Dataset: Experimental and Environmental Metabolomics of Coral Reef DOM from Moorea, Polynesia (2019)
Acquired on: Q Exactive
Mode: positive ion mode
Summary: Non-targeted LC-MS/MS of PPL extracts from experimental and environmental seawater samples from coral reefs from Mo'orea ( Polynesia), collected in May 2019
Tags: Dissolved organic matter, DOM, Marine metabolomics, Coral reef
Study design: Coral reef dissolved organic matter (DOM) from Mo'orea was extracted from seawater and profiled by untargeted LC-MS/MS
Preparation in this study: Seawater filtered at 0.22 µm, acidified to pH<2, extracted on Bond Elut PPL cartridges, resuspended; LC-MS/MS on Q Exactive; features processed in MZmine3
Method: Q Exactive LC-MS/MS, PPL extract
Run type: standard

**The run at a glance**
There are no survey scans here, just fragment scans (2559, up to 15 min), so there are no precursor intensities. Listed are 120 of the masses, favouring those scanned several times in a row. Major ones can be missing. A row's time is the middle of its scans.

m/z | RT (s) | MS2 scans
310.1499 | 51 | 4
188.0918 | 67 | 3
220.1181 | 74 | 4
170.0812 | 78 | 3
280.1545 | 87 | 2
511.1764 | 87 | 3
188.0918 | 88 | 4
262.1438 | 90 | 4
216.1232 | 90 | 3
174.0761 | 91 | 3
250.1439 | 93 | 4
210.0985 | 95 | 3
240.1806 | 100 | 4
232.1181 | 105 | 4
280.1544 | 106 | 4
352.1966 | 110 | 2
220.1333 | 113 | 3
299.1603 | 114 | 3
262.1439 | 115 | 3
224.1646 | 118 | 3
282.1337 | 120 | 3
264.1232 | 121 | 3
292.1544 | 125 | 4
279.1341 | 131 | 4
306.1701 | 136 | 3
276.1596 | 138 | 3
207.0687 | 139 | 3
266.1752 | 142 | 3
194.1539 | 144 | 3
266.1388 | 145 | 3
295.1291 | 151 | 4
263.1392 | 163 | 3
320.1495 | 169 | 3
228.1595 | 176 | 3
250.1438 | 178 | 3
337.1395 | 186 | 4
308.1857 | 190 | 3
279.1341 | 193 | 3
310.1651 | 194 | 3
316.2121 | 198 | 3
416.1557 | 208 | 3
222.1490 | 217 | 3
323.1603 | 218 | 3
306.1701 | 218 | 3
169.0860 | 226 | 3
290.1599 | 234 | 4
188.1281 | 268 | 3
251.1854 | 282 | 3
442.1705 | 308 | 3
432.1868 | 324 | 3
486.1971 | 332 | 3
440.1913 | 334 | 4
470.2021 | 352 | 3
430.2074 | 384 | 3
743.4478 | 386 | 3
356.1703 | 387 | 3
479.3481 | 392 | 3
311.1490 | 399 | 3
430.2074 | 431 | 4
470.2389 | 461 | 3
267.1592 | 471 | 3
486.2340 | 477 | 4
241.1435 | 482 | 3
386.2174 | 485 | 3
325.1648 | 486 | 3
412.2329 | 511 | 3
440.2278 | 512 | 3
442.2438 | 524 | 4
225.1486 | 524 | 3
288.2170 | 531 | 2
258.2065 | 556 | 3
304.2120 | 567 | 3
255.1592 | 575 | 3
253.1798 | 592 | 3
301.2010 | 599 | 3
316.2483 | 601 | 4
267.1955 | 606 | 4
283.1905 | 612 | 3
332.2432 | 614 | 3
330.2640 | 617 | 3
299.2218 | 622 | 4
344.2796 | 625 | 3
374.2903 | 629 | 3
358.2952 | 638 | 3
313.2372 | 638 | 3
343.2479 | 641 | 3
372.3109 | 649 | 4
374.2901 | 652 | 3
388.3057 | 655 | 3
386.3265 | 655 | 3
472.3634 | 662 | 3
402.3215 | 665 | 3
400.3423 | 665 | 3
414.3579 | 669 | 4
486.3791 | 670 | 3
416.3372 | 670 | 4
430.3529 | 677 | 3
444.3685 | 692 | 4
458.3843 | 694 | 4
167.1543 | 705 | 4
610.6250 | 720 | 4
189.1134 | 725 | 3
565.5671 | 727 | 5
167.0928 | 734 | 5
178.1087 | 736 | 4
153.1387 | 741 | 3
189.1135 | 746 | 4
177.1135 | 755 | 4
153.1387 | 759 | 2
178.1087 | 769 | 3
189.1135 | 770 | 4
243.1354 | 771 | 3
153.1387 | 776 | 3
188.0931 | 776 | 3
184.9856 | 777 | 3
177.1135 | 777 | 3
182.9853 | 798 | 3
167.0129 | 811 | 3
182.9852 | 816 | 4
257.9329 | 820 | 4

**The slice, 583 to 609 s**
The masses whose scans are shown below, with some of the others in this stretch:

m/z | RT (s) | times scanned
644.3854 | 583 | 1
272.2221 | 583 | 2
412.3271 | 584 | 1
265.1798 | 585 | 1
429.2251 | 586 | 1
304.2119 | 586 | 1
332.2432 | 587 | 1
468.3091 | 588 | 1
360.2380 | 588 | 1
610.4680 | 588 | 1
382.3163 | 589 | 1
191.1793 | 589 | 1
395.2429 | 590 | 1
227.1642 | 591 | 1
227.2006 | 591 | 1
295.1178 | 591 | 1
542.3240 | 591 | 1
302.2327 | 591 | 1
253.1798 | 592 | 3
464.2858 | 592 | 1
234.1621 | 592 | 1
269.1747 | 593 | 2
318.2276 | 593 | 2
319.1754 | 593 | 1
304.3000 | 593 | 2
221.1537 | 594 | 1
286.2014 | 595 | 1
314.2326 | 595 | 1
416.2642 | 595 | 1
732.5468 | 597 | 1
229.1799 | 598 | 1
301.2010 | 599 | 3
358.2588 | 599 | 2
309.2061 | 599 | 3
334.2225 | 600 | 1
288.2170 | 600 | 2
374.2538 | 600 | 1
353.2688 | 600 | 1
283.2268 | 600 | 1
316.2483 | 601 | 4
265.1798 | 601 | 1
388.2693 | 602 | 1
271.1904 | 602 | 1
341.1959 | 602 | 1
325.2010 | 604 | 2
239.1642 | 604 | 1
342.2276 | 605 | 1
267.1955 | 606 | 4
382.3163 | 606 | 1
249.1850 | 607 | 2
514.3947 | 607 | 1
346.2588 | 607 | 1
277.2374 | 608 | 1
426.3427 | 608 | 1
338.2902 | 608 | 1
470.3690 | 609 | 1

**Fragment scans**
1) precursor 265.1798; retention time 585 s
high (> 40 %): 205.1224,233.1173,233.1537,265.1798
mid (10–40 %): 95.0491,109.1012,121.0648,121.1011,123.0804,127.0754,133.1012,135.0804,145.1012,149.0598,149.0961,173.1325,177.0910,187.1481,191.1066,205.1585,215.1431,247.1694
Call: Ion C16H25O3+, likely [M+H]+ of C16H24O3; structure open.
Assigned peaks:
- m/z 265.1798 C16H25O3+ (precursor)
- m/z 247.1694 C16H23O2+ (loss of H2O)
- m/z 233.1537 C15H21O2+ (loss of CH4O)
- m/z 215.1431 C15H19O+
- m/z 205.1585 C14H21O+ (loss of C2H4O2)
- m/z 205.1224 C13H17O2+ (loss of C3H8O)
- m/z 191.1066 C12H15O2+ (loss of C4H10O)
- m/z 187.1481 C14H19+ (loss of C2H6O3)
- m/z 177.0910 C11H13O2+ (loss of C5H12O)
- m/z 173.1325 C13H17+ (loss of C3H8O3)
- m/z 149.0961 C10H13O+
- m/z 149.0598 C9H9O2+
- m/z 145.1012 C11H13+
- m/z 135.0804 C9H11O+
- m/z 133.1012 C10H13+
- m/z 127.0754 C7H11O2+
- m/z 123.0804 C8H11O+
- m/z 121.1011 C9H13+
- m/z 121.0648 C8H9O+
- m/z 109.1012 C8H13+
- m/z 95.0491 C6H7O+

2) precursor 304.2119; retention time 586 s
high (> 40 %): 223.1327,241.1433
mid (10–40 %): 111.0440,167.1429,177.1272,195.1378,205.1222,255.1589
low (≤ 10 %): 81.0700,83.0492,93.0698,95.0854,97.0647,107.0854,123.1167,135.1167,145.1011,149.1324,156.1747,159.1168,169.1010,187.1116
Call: Composition C15H30NO5+; not identified further.
Assigned peaks:
- m/z 255.1589 C14H23O4+
- m/z 241.1433 C13H21O4+
- m/z 223.1327 C13H19O3+
- m/z 205.1222 C13H17O2+
- m/z 195.1378 C12H19O2+
- m/z 187.1116 C13H15O+
- m/z 177.1272 C12H17O+
- m/z 167.1429 C11H19O+
- m/z 159.1168 C12H15+
- m/z 149.1324 C11H17+
- m/z 145.1011 C11H13+
- m/z 123.1167 C9H15+
- m/z 111.0440 C6H7O2+
- m/z 107.0854 C8H11+
- m/z 95.0854 C7H11+
- m/z 81.0700 C6H9+

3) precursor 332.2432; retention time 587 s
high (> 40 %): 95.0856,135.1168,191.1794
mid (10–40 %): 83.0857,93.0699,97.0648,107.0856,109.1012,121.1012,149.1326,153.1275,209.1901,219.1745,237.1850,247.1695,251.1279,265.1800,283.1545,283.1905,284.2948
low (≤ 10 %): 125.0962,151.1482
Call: Ion C17H34NO5+, likely [M+NH4]+ of C17H30O5; structure open.
Assigned peaks:
- m/z 283.1905 C16H27O4+
- m/z 265.1800 C16H25O3+
- m/z 247.1695 C16H23O2+
- m/z 237.1850 C15H25O2+
- m/z 219.1745 C15H23O+
- m/z 209.1901 C14H25O+
- m/z 191.1794 C14H23+
- m/z 153.1275 C10H17O+
- m/z 151.1482 C11H19+
- m/z 149.1326 C11H17+
- m/z 135.1168 C10H15+
- m/z 125.0962 C8H13O+
- m/z 121.1012 C9H13+
- m/z 109.1012 C8H13+
- m/z 107.0856 C8H11+
- m/z 97.0648 C6H9O+
- m/z 95.0856 C7H11+
- m/z 93.0699 C7H9+
- m/z 83.0857 C6H11+

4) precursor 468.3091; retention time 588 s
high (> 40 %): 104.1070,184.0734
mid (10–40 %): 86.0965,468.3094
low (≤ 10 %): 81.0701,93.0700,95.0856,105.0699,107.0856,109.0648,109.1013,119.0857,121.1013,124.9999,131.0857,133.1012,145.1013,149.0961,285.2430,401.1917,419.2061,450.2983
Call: Lipid: LPC 14:0 (C22H46NO7P, [M+H]+).
Assigned peaks:
- m/z 468.3094 C22H47NO7P+ (precursor)
- m/z 450.2983 C22H45NO6P+ (loss of H2O)
- m/z 184.0734 C5H15NO4P+
- m/z 124.9999 C2H6O4P+
- m/z 109.1013 C8H13+
- m/z 104.1070 C5H14NO+
- m/z 95.0856 C7H11+
- m/z 86.0965 C5H12N+
- m/z 81.0701 C6H9+

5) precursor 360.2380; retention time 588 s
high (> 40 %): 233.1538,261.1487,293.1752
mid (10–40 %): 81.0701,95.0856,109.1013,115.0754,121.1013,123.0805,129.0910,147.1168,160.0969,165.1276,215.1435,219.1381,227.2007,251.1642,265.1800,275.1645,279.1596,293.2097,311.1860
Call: Composition C18H34NO6+; not identified further.
Assigned peaks:
- m/z 311.1860 C17H27O5+
- m/z 293.1752 C17H25O4+
- m/z 279.1596 C16H23O4+
- m/z 275.1645 C17H23O3+
- m/z 265.1800 C16H25O3+
- m/z 261.1487 C16H21O3+
- m/z 251.1642 C15H23O3+
- m/z 233.1538 C15H21O2+
- m/z 227.2007 C14H27O2+
- m/z 215.1435 C15H19O+
- m/z 165.1276 C11H17O+
- m/z 160.0969 C7H14NO3+
- m/z 147.1168 C11H15+
- m/z 129.0910 C7H13O2+
- m/z 123.0805 C8H11O+
- m/z 121.1013 C9H13+
- m/z 115.0754 C6H11O2+
- m/z 109.1013 C8H13+
- m/z 95.0856 C7H11+
- m/z 81.0701 C6H9+

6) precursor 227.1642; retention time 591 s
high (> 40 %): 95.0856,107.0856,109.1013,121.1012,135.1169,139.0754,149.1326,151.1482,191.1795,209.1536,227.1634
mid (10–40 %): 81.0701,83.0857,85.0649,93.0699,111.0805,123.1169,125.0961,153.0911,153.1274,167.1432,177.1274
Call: Ion C13H23O3+, likely [M+H]+ of C13H22O3; structure open.
Assigned peaks:
- m/z 227.1634 C13H23O3+ (precursor)
- m/z 209.1536 C13H21O2+ (loss of H2O)
- m/z 177.1274 C12H17O+
- m/z 167.1432 C11H19O+ (loss of C2H4O2)
- m/z 153.1274 C10H17O+ (loss of C3H6O2)
- m/z 153.0911 C9H13O2+ (loss of C4H10O)
- m/z 151.1482 C11H19+ (loss of C2H4O3)
- m/z 149.1326 C11H17+ (loss of C2H6O3)
- m/z 139.0754 C8H11O2+ (loss of C5H12O)
- m/z 135.1169 C10H15+ (loss of C3H8O3)
- m/z 125.0961 C8H13O+
- m/z 123.1169 C9H15+
- m/z 121.1012 C9H13+
- m/z 111.0805 C7H11O+
- m/z 109.1013 C8H13+
- m/z 107.0856 C8H11+
- m/z 95.0856 C7H11+
- m/z 93.0699 C7H9+
- m/z 85.0649 C5H9O+
- m/z 83.0857 C6H11+
- m/z 81.0701 C6H9+

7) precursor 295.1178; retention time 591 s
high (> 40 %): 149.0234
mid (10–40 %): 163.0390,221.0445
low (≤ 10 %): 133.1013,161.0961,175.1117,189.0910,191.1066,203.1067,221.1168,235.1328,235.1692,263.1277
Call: Ion C15H19O6+, likely [M+H]+ of C15H18O6; structure open. Class: Benzene and substituted derivatives.
Assigned peaks:
- m/z 221.1168 C13H17O3+ (loss of C2H2O3)
- m/z 221.0445 C11H9O5+ (loss of C4H10O)
- m/z 163.0390 C9H7O3+
- m/z 149.0234 C8H5O3+

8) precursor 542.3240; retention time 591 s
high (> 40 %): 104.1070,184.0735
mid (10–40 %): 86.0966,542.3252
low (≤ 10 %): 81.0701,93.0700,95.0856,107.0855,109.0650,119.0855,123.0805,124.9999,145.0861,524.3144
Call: Fragments are those of a lysophosphatidylcholine. Mass fits LPC 20:5, C28H48NO7P, as [M+H]+. Double-bond position and branching are not determined.
Assigned peaks:
- m/z 542.3252 C28H49NO7P+ (precursor)
- m/z 524.3144 C28H47NO6P+ (loss of H2O)
- m/z 184.0735 C5H15NO4P+
- m/z 145.0861 C7H13O3+
- m/z 124.9999 C2H6O4P+
- m/z 104.1070 C5H14NO+
- m/z 86.0966 C5H12N+

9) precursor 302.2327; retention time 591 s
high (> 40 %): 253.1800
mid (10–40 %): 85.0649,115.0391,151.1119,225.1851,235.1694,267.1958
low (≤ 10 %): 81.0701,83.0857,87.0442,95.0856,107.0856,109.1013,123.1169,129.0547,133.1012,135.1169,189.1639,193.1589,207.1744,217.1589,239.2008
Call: Composition C16H32NO4+; not identified further.
Assigned peaks:
- m/z 267.1958 C16H27O3+ (loss of H2O + NH3)
- m/z 253.1800 C15H25O3+
- m/z 239.2008 C15H27O2+ (loss of CH5NO2)
- m/z 235.1694 C15H23O2+
- m/z 225.1851 C14H25O2+ (loss of C2H7NO2)
- m/z 193.1589 C13H21O+
- m/z 189.1639 C14H21+
- m/z 151.1119 C10H15O+
- m/z 135.1169 C10H15+
- m/z 133.1012 C10H13+
- m/z 129.0547 C6H9O3+
- m/z 123.1169 C9H15+
- m/z 115.0391 C5H7O3+
- m/z 107.0856 C8H11+
- m/z 95.0856 C7H11+
- m/z 87.0442 C4H7O2+
- m/z 85.0649 C5H9O+
- m/z 83.0857 C6H11+
- m/z 81.0701 C6H9+

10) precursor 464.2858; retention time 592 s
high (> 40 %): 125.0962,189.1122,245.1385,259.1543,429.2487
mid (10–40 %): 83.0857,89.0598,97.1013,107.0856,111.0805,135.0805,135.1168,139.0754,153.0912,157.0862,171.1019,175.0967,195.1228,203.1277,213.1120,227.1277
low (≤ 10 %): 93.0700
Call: Ion C22H42NO9+, likely [M+NH4]+ of C22H38O9; structure open.
Assigned peaks:
- m/z 429.2487 C22H37O8+ (loss of H2O + NH3)
- m/z 259.1543 C13H23O5+
- m/z 245.1385 C12H21O5+
- m/z 227.1277 C12H19O4+
- m/z 213.1120 C11H17O4+
- m/z 203.1277 C10H19O4+
- m/z 195.1228 C8H19O5+
- m/z 189.1122 C9H17O4+
- m/z 175.0967 C8H15O4+
- m/z 171.1019 C9H15O3+
- m/z 157.0862 C8H13O3+
- m/z 153.0912 C9H13O2+
- m/z 139.0754 C8H11O2+
- m/z 135.1168 C10H15+
- m/z 135.0805 C9H11O+
- m/z 125.0962 C8H13O+
- m/z 111.0805 C7H11O+
- m/z 107.0856 C8H11+
- m/z 97.1013 C7H13+
- m/z 93.0700 C7H9+
- m/z 89.0598 C4H9O2+
- m/z 83.0857 C6H11+
Structure candidates for C22H38O9 [M+NH4]+, most likely first:
- COC(=O)CCCCCCCC(=O)OCC(O)COC(=O)CCCCCCCC(=O)O (in silico), p=5%
- COC(=O)CCCCCCCC(=O)OC(CO)COC(=O)CCCCCCCC(=O)O (in silico), p=4%
- COC(=O)CCCCCCCC(=O)OCC(CO)OC(=O)CCCCCCCC(=O)O (in silico), p=4%
- something else, p=87%

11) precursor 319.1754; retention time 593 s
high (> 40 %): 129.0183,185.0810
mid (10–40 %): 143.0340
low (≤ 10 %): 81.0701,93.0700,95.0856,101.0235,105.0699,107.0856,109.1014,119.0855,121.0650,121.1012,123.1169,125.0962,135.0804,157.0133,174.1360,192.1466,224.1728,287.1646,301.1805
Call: Ion C15H27O7+, likely [M+H]+ of C15H26O7; structure open. Class: Carboxylic acids and derivatives.
Assigned peaks:
- m/z 185.0810 C9H13O4+
- m/z 157.0133 C6H5O5+
- m/z 143.0340 C6H7O4+
- m/z 135.0804 C9H11O+
- m/z 129.0183 C5H5O4+
- m/z 125.0962 C8H13O+
- m/z 123.1169 C9H15+
- m/z 121.1012 C9H13+
- m/z 121.0650 C8H9O+
- m/z 119.0855 C9H11+
- m/z 109.1014 C8H13+
- m/z 107.0856 C8H11+
- m/z 105.0699 C8H9+
- m/z 101.0235 C4H5O3+
- m/z 95.0856 C7H11+
- m/z 93.0700 C7H9+
- m/z 81.0701 C6H9+
Structure candidates for C15H26O7 [M+H]+, most likely first:
- CCCCOC(=O)CC(O)(CC(=O)OCCCC)C(=O)OC (in silico), p=12%
- CCCCOC(=O)CC(O)(CC(=O)OC)C(=O)OCCCC (in silico), p=7%
- CCCCOC(CC(=O)OC)(CC(=O)OCCC)C(=O)OC, p=3%
- something else, p=78%

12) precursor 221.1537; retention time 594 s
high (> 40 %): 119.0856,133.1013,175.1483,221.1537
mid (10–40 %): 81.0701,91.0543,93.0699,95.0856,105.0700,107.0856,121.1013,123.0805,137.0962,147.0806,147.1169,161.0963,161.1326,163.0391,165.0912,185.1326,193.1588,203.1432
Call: Composition C14H21O2+; not identified further.
Assigned peaks:
- m/z 221.1537 C14H21O2+ (precursor)
- m/z 203.1432 C14H19O+ (loss of H2O)
- m/z 193.1588 C13H21O+ (loss of CO)
- m/z 185.1326 C14H17+ (loss of 2 H2O)
- m/z 175.1483 C13H19+ (loss of CH2O2)
- m/z 165.0912 C10H13O2+ (loss of C4H8)
- m/z 161.1326 C12H17+ (loss of C2H4O2)
- m/z 161.0963 C11H13O+ (loss of C3H8O)
- m/z 147.1169 C11H15+ (loss of C3H6O2)
- m/z 147.0806 C10H11O+ (loss of C4H10O)
- m/z 137.0962 C9H13O+ (loss of C5H8O)
- m/z 133.1013 C10H13+ (loss of C4H8O2)
- m/z 123.0805 C8H11O+ (loss of C6H10O)
- m/z 121.1013 C9H13+
- m/z 119.0856 C9H11+
- m/z 107.0856 C8H11+
- m/z 105.0700 C8H9+
- m/z 95.0856 C7H11+
- m/z 93.0699 C7H9+
- m/z 91.0543 C7H7+
- m/z 81.0701 C6H9+

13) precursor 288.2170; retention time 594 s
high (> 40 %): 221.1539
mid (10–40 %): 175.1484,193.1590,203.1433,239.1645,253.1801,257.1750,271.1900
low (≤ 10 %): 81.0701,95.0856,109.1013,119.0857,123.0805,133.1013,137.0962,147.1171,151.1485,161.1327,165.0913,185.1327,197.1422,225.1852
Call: Composition C15H30NO4+; not identified further.
Assigned peaks:
- m/z 271.1900 C15H27O4+ (loss of NH3)
- m/z 257.1750 C14H25O4+ (loss of CH5N)
- m/z 253.1801 C15H25O3+ (loss of H2O + NH3)
- m/z 239.1645 C14H23O3+
- m/z 225.1852 C14H25O2+ (loss of CH5NO2)
- m/z 221.1539 C14H21O2+
- m/z 203.1433 C14H19O+
- m/z 193.1590 C13H21O+
- m/z 185.1327 C14H17+
- m/z 175.1484 C13H19+
- m/z 161.1327 C12H17+
- m/z 151.1485 C11H19+
- m/z 137.0962 C9H13O+
- m/z 133.1013 C10H13+
- m/z 123.0805 C8H11O+
- m/z 119.0857 C9H11+
- m/z 109.1013 C8H13+
- m/z 95.0856 C7H11+
- m/z 81.0701 C6H9+

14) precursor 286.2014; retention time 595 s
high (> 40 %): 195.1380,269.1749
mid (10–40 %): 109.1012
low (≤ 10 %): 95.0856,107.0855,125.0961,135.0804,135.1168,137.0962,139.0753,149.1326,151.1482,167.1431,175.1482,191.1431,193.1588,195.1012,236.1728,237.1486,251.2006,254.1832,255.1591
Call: Composition C15H28NO4+; not identified further.
Assigned peaks:
- m/z 269.1749 C15H25O4+ (loss of NH3)
- m/z 237.1486 C14H21O3+
- m/z 195.1380 C12H19O2+ (loss of C3H9NO2)
- m/z 193.1588 C13H21O+ (loss of C2H7NO3)
- m/z 191.1431 C13H19O+
- m/z 175.1482 C13H19+
- m/z 167.1431 C11H19O+
- m/z 151.1482 C11H19+
- m/z 149.1326 C11H17+
- m/z 139.0753 C8H11O2+
- m/z 137.0962 C9H13O+
- m/z 135.0804 C9H11O+
- m/z 109.1012 C8H13+

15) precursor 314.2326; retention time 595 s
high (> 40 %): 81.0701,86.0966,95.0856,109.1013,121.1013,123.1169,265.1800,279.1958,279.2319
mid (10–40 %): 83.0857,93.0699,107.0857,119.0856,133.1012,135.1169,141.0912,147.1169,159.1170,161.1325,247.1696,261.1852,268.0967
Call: Composition C17H32NO4+; not identified further.
Assigned peaks:
- m/z 279.1958 C17H27O3+ (loss of H2O + NH3)
- m/z 265.1800 C16H25O3+
- m/z 261.1852 C17H25O2+ (loss of 2 H2O + NH3)
- m/z 247.1696 C16H23O2+
- m/z 161.1325 C12H17+
- m/z 159.1170 C12H15+
- m/z 147.1169 C11H15+
- m/z 141.0912 C8H13O2+
- m/z 135.1169 C10H15+
- m/z 133.1012 C10H13+
- m/z 123.1169 C9H15+
- m/z 121.1013 C9H13+
- m/z 119.0856 C9H11+
- m/z 109.1013 C8H13+
- m/z 107.0857 C8H11+
- m/z 95.0856 C7H11+
- m/z 93.0699 C7H9+
- m/z 83.0857 C6H11+
- m/z 81.0701 C6H9+

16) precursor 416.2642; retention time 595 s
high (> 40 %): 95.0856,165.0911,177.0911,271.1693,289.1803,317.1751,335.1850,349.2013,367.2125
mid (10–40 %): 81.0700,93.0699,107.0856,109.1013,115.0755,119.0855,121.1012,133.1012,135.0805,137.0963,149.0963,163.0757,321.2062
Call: Ion C21H38NO7+, likely [M+NH4]+ of C21H34O7; structure open.
Assigned peaks:
- m/z 367.2125 C20H31O6+
- m/z 349.2013 C20H29O5+
- m/z 335.1850 C19H27O5+
- m/z 321.2062 C19H29O4+
- m/z 317.1751 C19H25O4+
- m/z 289.1803 C18H25O3+
- m/z 271.1693 C18H23O2+
- m/z 177.0911 C11H13O2+
- m/z 165.0911 C10H13O2+
- m/z 163.0757 C10H11O2+
- m/z 149.0963 C10H13O+
- m/z 137.0963 C9H13O+
- m/z 135.0805 C9H11O+
- m/z 133.1012 C10H13+
- m/z 121.1012 C9H13+
- m/z 119.0855 C9H11+
- m/z 115.0755 C6H11O2+
- m/z 109.1013 C8H13+
- m/z 107.0856 C8H11+
- m/z 95.0856 C7H11+
- m/z 93.0699 C7H9+
- m/z 81.0700 C6H9+

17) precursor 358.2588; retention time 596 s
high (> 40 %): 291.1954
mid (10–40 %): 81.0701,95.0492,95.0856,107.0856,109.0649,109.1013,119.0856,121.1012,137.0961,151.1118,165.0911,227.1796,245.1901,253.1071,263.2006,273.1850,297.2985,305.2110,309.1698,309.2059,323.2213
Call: Ion C19H36NO5+, likely [M+NH4]+ of C19H32O5; structure open.
Assigned peaks:
- m/z 323.2213 C19H31O4+ (loss of H2O + NH3)
- m/z 309.2059 C18H29O4+
- m/z 305.2110 C19H29O3+ (loss of 2 H2O + NH3)
- m/z 291.1954 C18H27O3+
- m/z 273.1850 C18H25O2+
- m/z 263.2006 C17H27O2+
- m/z 245.1901 C17H25O+
- m/z 227.1796 C17H23+
- m/z 165.0911 C10H13O2+
- m/z 151.1118 C10H15O+
- m/z 137.0961 C9H13O+
- m/z 121.1012 C9H13+
- m/z 119.0856 C9H11+
- m/z 109.1013 C8H13+
- m/z 109.0649 C7H9O+
- m/z 107.0856 C8H11+
- m/z 95.0856 C7H11+
- m/z 95.0492 C6H7O+
- m/z 81.0701 C6H9+

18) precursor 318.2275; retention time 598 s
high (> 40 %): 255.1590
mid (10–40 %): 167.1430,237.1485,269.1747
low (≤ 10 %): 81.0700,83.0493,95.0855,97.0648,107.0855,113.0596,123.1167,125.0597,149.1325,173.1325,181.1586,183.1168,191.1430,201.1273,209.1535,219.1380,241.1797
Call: Composition C16H32NO5+; not identified further.
Assigned peaks:
- m/z 269.1747 C15H25O4+
- m/z 255.1590 C14H23O4+
- m/z 237.1485 C14H21O3+
- m/z 219.1380 C14H19O2+
- m/z 209.1535 C13H21O2+
- m/z 201.1273 C14H17O+
- m/z 191.1430 C13H19O+
- m/z 173.1325 C13H17+
- m/z 167.1430 C11H19O+
- m/z 149.1325 C11H17+
- m/z 113.0596 C6H9O2+
- m/z 107.0855 C8H11+
- m/z 95.0855 C7H11+

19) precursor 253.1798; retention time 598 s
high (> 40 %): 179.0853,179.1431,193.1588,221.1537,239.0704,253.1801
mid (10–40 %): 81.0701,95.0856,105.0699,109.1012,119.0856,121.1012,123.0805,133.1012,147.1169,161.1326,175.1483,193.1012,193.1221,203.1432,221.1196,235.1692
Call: Composition C15H25O3+; not identified further.
Assigned peaks:
- m/z 253.1801 C15H25O3+ (precursor)
- m/z 235.1692 C15H23O2+ (loss of H2O)
- m/z 221.1537 C14H21O2+ (loss of CH4O)
- m/z 203.1432 C14H19O+
- m/z 193.1588 C13H21O+ (loss of C2H4O2)
- m/z 193.1221 C12H17O2+ (loss of C3H8O)
- m/z 179.1431 C12H19O+ (loss of C3H6O2)
- m/z 175.1483 C13H19+ (loss of C2H6O3)
- m/z 161.1326 C12H17+ (loss of C3H8O3)
- m/z 147.1169 C11H15+
- m/z 133.1012 C10H13+
- m/z 123.0805 C8H11O+
- m/z 121.1012 C9H13+
- m/z 119.0856 C9H11+
- m/z 109.1012 C8H13+
- m/z 105.0699 C8H9+
- m/z 95.0856 C7H11+
- m/z 81.0701 C6H9+

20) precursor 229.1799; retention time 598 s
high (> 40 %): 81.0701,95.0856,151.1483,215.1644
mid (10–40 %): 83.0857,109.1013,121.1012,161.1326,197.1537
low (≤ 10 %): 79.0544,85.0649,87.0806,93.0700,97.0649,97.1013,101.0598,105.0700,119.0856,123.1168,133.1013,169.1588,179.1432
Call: Ion C13H25O3+, likely [M+H]+ of C13H24O3; structure open.
Assigned peaks:
- m/z 215.1644 C12H23O3+ (loss of CH2)
- m/z 197.1537 C12H21O2+ (loss of CH4O)
- m/z 179.1432 C12H19O+
- m/z 169.1588 C11H21O+ (loss of C2H4O2)
- m/z 161.1326 C12H17+
- m/z 151.1483 C11H19+ (loss of C2H6O3)
- m/z 133.1013 C10H13+
- m/z 123.1168 C9H15+
- m/z 121.1012 C9H13+
- m/z 119.0856 C9H11+
- m/z 109.1013 C8H13+
- m/z 105.0700 C8H9+
- m/z 101.0598 C5H9O2+
- m/z 97.1013 C7H13+
- m/z 97.0649 C6H9O+
- m/z 95.0856 C7H11+
- m/z 93.0700 C7H9+
- m/z 87.0806 C5H11O+
- m/z 85.0649 C5H9O+
- m/z 83.0857 C6H11+
- m/z 81.0701 C6H9+
- m/z 79.0544 C6H7+

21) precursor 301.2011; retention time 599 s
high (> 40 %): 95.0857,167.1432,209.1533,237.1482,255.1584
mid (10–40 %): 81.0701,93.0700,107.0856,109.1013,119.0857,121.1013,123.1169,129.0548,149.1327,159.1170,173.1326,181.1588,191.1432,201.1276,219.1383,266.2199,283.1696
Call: Ion C16H29O5+, likely [M+H]+ of C16H28O5; structure open.
Assigned peaks:
- m/z 255.1584 C14H23O4+ (loss of C2H6O)
- m/z 237.1482 C14H21O3+
- m/z 219.1383 C14H19O2+
- m/z 209.1533 C13H21O2+ (loss of C3H8O3)
- m/z 201.1276 C14H17O+
- m/z 191.1432 C13H19O+
- m/z 181.1588 C12H21O+
- m/z 173.1326 C13H17+
- m/z 167.1432 C11H19O+
- m/z 159.1170 C12H15+
- m/z 149.1327 C11H17+
- m/z 129.0548 C6H9O3+
- m/z 123.1169 C9H15+
- m/z 121.1013 C9H13+
- m/z 119.0857 C9H11+
- m/z 109.1013 C8H13+
- m/z 107.0856 C8H11+
- m/z 95.0857 C7H11+
- m/z 93.0700 C7H9+
- m/z 81.0701 C6H9+

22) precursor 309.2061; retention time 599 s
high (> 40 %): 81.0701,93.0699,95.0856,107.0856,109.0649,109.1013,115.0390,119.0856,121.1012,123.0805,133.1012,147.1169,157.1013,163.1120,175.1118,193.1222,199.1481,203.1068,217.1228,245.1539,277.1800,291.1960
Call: Composition C18H29O4+; not identified further.
Assigned peaks:
- m/z 291.1960 C18H27O3+ (loss of H2O)
- m/z 277.1800 C17H25O3+ (loss of CH4O)
- m/z 245.1539 C16H21O2+
- m/z 199.1481 C15H19+
- m/z 193.1222 C12H17O2+
- m/z 175.1118 C12H15O+
- m/z 163.1120 C11H15O+
- m/z 157.1013 C12H13+
- m/z 147.1169 C11H15+
- m/z 133.1012 C10H13+
- m/z 123.0805 C8H11O+
- m/z 121.1012 C9H13+
- m/z 119.0856 C9H11+
- m/z 115.0390 C5H7O3+
- m/z 109.1013 C8H13+
- m/z 109.0649 C7H9O+
- m/z 107.0856 C8H11+
- m/z 95.0856 C7H11+
- m/z 93.0699 C7H9+
- m/z 81.0701 C6H9+

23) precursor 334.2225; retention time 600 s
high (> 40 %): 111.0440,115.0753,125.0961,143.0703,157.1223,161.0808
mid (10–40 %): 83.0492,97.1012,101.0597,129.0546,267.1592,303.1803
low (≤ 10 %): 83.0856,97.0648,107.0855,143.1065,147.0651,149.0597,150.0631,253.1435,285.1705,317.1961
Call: Composition C16H32NO6+; not identified further.
Assigned peaks:
- m/z 303.1803 C15H27O6+ (loss of CH5N)
- m/z 285.1705 C15H25O5+
- m/z 267.1592 C15H23O4+
- m/z 253.1435 C14H21O4+
- m/z 161.0808 C7H13O4+
- m/z 157.1223 C9H17O2+
- m/z 149.0597 C9H9O2+
- m/z 147.0651 C6H11O4+
- m/z 143.0703 C7H11O3+
- m/z 129.0546 C6H9O3+
- m/z 125.0961 C8H13O+
- m/z 115.0753 C6H11O2+
- m/z 111.0440 C6H7O2+
- m/z 107.0855 C8H11+
- m/z 101.0597 C5H9O2+
- m/z 97.1012 C7H13+
- m/z 97.0648 C6H9O+
- m/z 83.0856 C6H11+
- m/z 83.0492 C5H7O+

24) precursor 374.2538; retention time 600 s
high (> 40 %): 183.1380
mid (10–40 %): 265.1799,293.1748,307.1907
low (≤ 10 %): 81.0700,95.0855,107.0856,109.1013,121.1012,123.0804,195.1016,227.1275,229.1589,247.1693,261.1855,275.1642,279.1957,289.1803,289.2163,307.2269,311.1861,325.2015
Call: Ion C19H36NO6+, likely [M+NH4]+ of C19H32O6; structure open.
Assigned peaks:
- m/z 325.2015 C18H29O5+
- m/z 311.1861 C17H27O5+
- m/z 307.1907 C18H27O4+
- m/z 293.1748 C17H25O4+
- m/z 289.1803 C18H25O3+
- m/z 279.1957 C17H27O3+
- m/z 275.1642 C17H23O3+
- m/z 265.1799 C16H25O3+
- m/z 261.1855 C17H25O2+
- m/z 247.1693 C16H23O2+
- m/z 229.1589 C16H21O+
- m/z 227.1275 C12H19O4+
- m/z 195.1016 C11H15O3+
- m/z 183.1380 C11H19O2+
- m/z 121.1012 C9H13+
- m/z 109.1013 C8H13+
- m/z 107.0856 C8H11+
- m/z 95.0855 C7H11+

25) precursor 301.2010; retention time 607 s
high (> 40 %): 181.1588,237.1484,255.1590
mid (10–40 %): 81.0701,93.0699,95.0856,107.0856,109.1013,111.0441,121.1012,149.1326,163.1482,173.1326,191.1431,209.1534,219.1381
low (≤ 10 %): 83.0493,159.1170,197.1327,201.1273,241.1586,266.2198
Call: Ion C16H29O5+, likely [M+H]+ of C16H28O5; structure open.
Assigned peaks:
- m/z 255.1590 C14H23O4+ (loss of C2H6O)
- m/z 237.1484 C14H21O3+
- m/z 219.1381 C14H19O2+
- m/z 209.1534 C13H21O2+ (loss of C3H8O3)
- m/z 201.1273 C14H17O+
- m/z 197.1327 C15H17+
- m/z 191.1431 C13H19O+
- m/z 181.1588 C12H21O+
- m/z 173.1326 C13H17+
- m/z 163.1482 C12H19+
- m/z 159.1170 C12H15+
- m/z 149.1326 C11H17+
- m/z 121.1012 C9H13+
- m/z 111.0441 C6H7O2+
- m/z 109.1013 C8H13+
- m/z 107.0856 C8H11+
- m/z 95.0856 C7H11+
- m/z 93.0699 C7H9+
- m/z 83.0493 C5H7O+
- m/z 81.0701 C6H9+

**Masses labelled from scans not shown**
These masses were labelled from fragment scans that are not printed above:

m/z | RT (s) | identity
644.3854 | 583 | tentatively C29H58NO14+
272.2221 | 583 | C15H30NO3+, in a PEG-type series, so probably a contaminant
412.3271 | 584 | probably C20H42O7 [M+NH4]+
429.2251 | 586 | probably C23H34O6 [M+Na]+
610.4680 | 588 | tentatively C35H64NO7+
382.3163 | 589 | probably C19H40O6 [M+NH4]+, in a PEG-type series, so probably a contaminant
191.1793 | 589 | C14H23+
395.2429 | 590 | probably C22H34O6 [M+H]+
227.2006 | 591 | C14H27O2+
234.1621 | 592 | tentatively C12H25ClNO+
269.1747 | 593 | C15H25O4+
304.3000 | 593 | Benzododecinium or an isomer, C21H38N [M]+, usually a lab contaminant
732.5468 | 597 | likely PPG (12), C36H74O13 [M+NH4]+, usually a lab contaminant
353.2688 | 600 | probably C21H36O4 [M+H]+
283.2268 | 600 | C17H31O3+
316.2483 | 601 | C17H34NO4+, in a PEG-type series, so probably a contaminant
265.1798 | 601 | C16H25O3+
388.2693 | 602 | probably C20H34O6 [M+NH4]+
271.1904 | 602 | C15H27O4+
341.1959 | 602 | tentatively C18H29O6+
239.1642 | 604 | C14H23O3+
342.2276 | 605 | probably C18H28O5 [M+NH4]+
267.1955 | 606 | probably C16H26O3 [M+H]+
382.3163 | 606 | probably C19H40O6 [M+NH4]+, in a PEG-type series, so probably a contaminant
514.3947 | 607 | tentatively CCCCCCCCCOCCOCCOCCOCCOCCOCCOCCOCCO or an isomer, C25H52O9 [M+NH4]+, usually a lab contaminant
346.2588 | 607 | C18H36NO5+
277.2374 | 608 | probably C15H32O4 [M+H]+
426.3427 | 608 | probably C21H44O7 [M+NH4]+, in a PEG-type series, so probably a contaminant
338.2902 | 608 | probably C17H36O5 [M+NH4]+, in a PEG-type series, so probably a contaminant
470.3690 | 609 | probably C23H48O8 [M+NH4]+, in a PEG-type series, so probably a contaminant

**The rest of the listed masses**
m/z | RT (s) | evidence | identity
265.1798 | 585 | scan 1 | probably C16H24O3 [M+H]+
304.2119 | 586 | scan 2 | C15H30NO5+
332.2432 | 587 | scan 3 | probably C17H30O5 [M+NH4]+
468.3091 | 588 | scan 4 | LPC 14:0, C22H46NO7P [M+H]+
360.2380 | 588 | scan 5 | C18H34NO6+
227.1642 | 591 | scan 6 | probably C13H22O3 [M+H]+
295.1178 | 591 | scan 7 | probably C15H18O6 [M+H]+
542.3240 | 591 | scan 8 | LPC 20:5, C28H48NO7P [M+H]+
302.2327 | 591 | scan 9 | C16H32NO4+
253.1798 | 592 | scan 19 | C15H25O3+
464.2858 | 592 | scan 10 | probably C22H38O9 [M+NH4]+
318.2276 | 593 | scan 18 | C16H32NO5+
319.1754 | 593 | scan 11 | probably C15H26O7 [M+H]+
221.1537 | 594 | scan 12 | C14H21O2+
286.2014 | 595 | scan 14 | C15H28NO4+
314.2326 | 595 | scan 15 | C17H32NO4+
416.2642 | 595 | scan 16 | probably C21H34O7 [M+NH4]+
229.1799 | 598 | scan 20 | probably C13H24O3 [M+H]+
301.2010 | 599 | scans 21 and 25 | probably C16H28O5 [M+H]+
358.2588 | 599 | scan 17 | probably C19H32O5 [M+NH4]+
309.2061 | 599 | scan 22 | C18H29O4+
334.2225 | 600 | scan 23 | C16H32NO6+
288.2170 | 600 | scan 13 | C15H30NO4+
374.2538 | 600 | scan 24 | probably C19H32O6 [M+NH4]+
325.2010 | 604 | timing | probably [M+H]+ of the molecule that gives 342.2276 (C18H28O5)
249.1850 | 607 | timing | probably [M+H-H2O]+ of the molecule that gives 267.1955 (C16H26O3)

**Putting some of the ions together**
- At 605 s, 2 masses probably come from one molecule, C18H28O5: 342.2276 [M+NH4]+ and 325.2010 [M+H]+.
- At 606 s, 2 masses probably come from one molecule, C16H26O3: 267.1955 [M+H]+ and 249.1850 [M+H-H2O]+.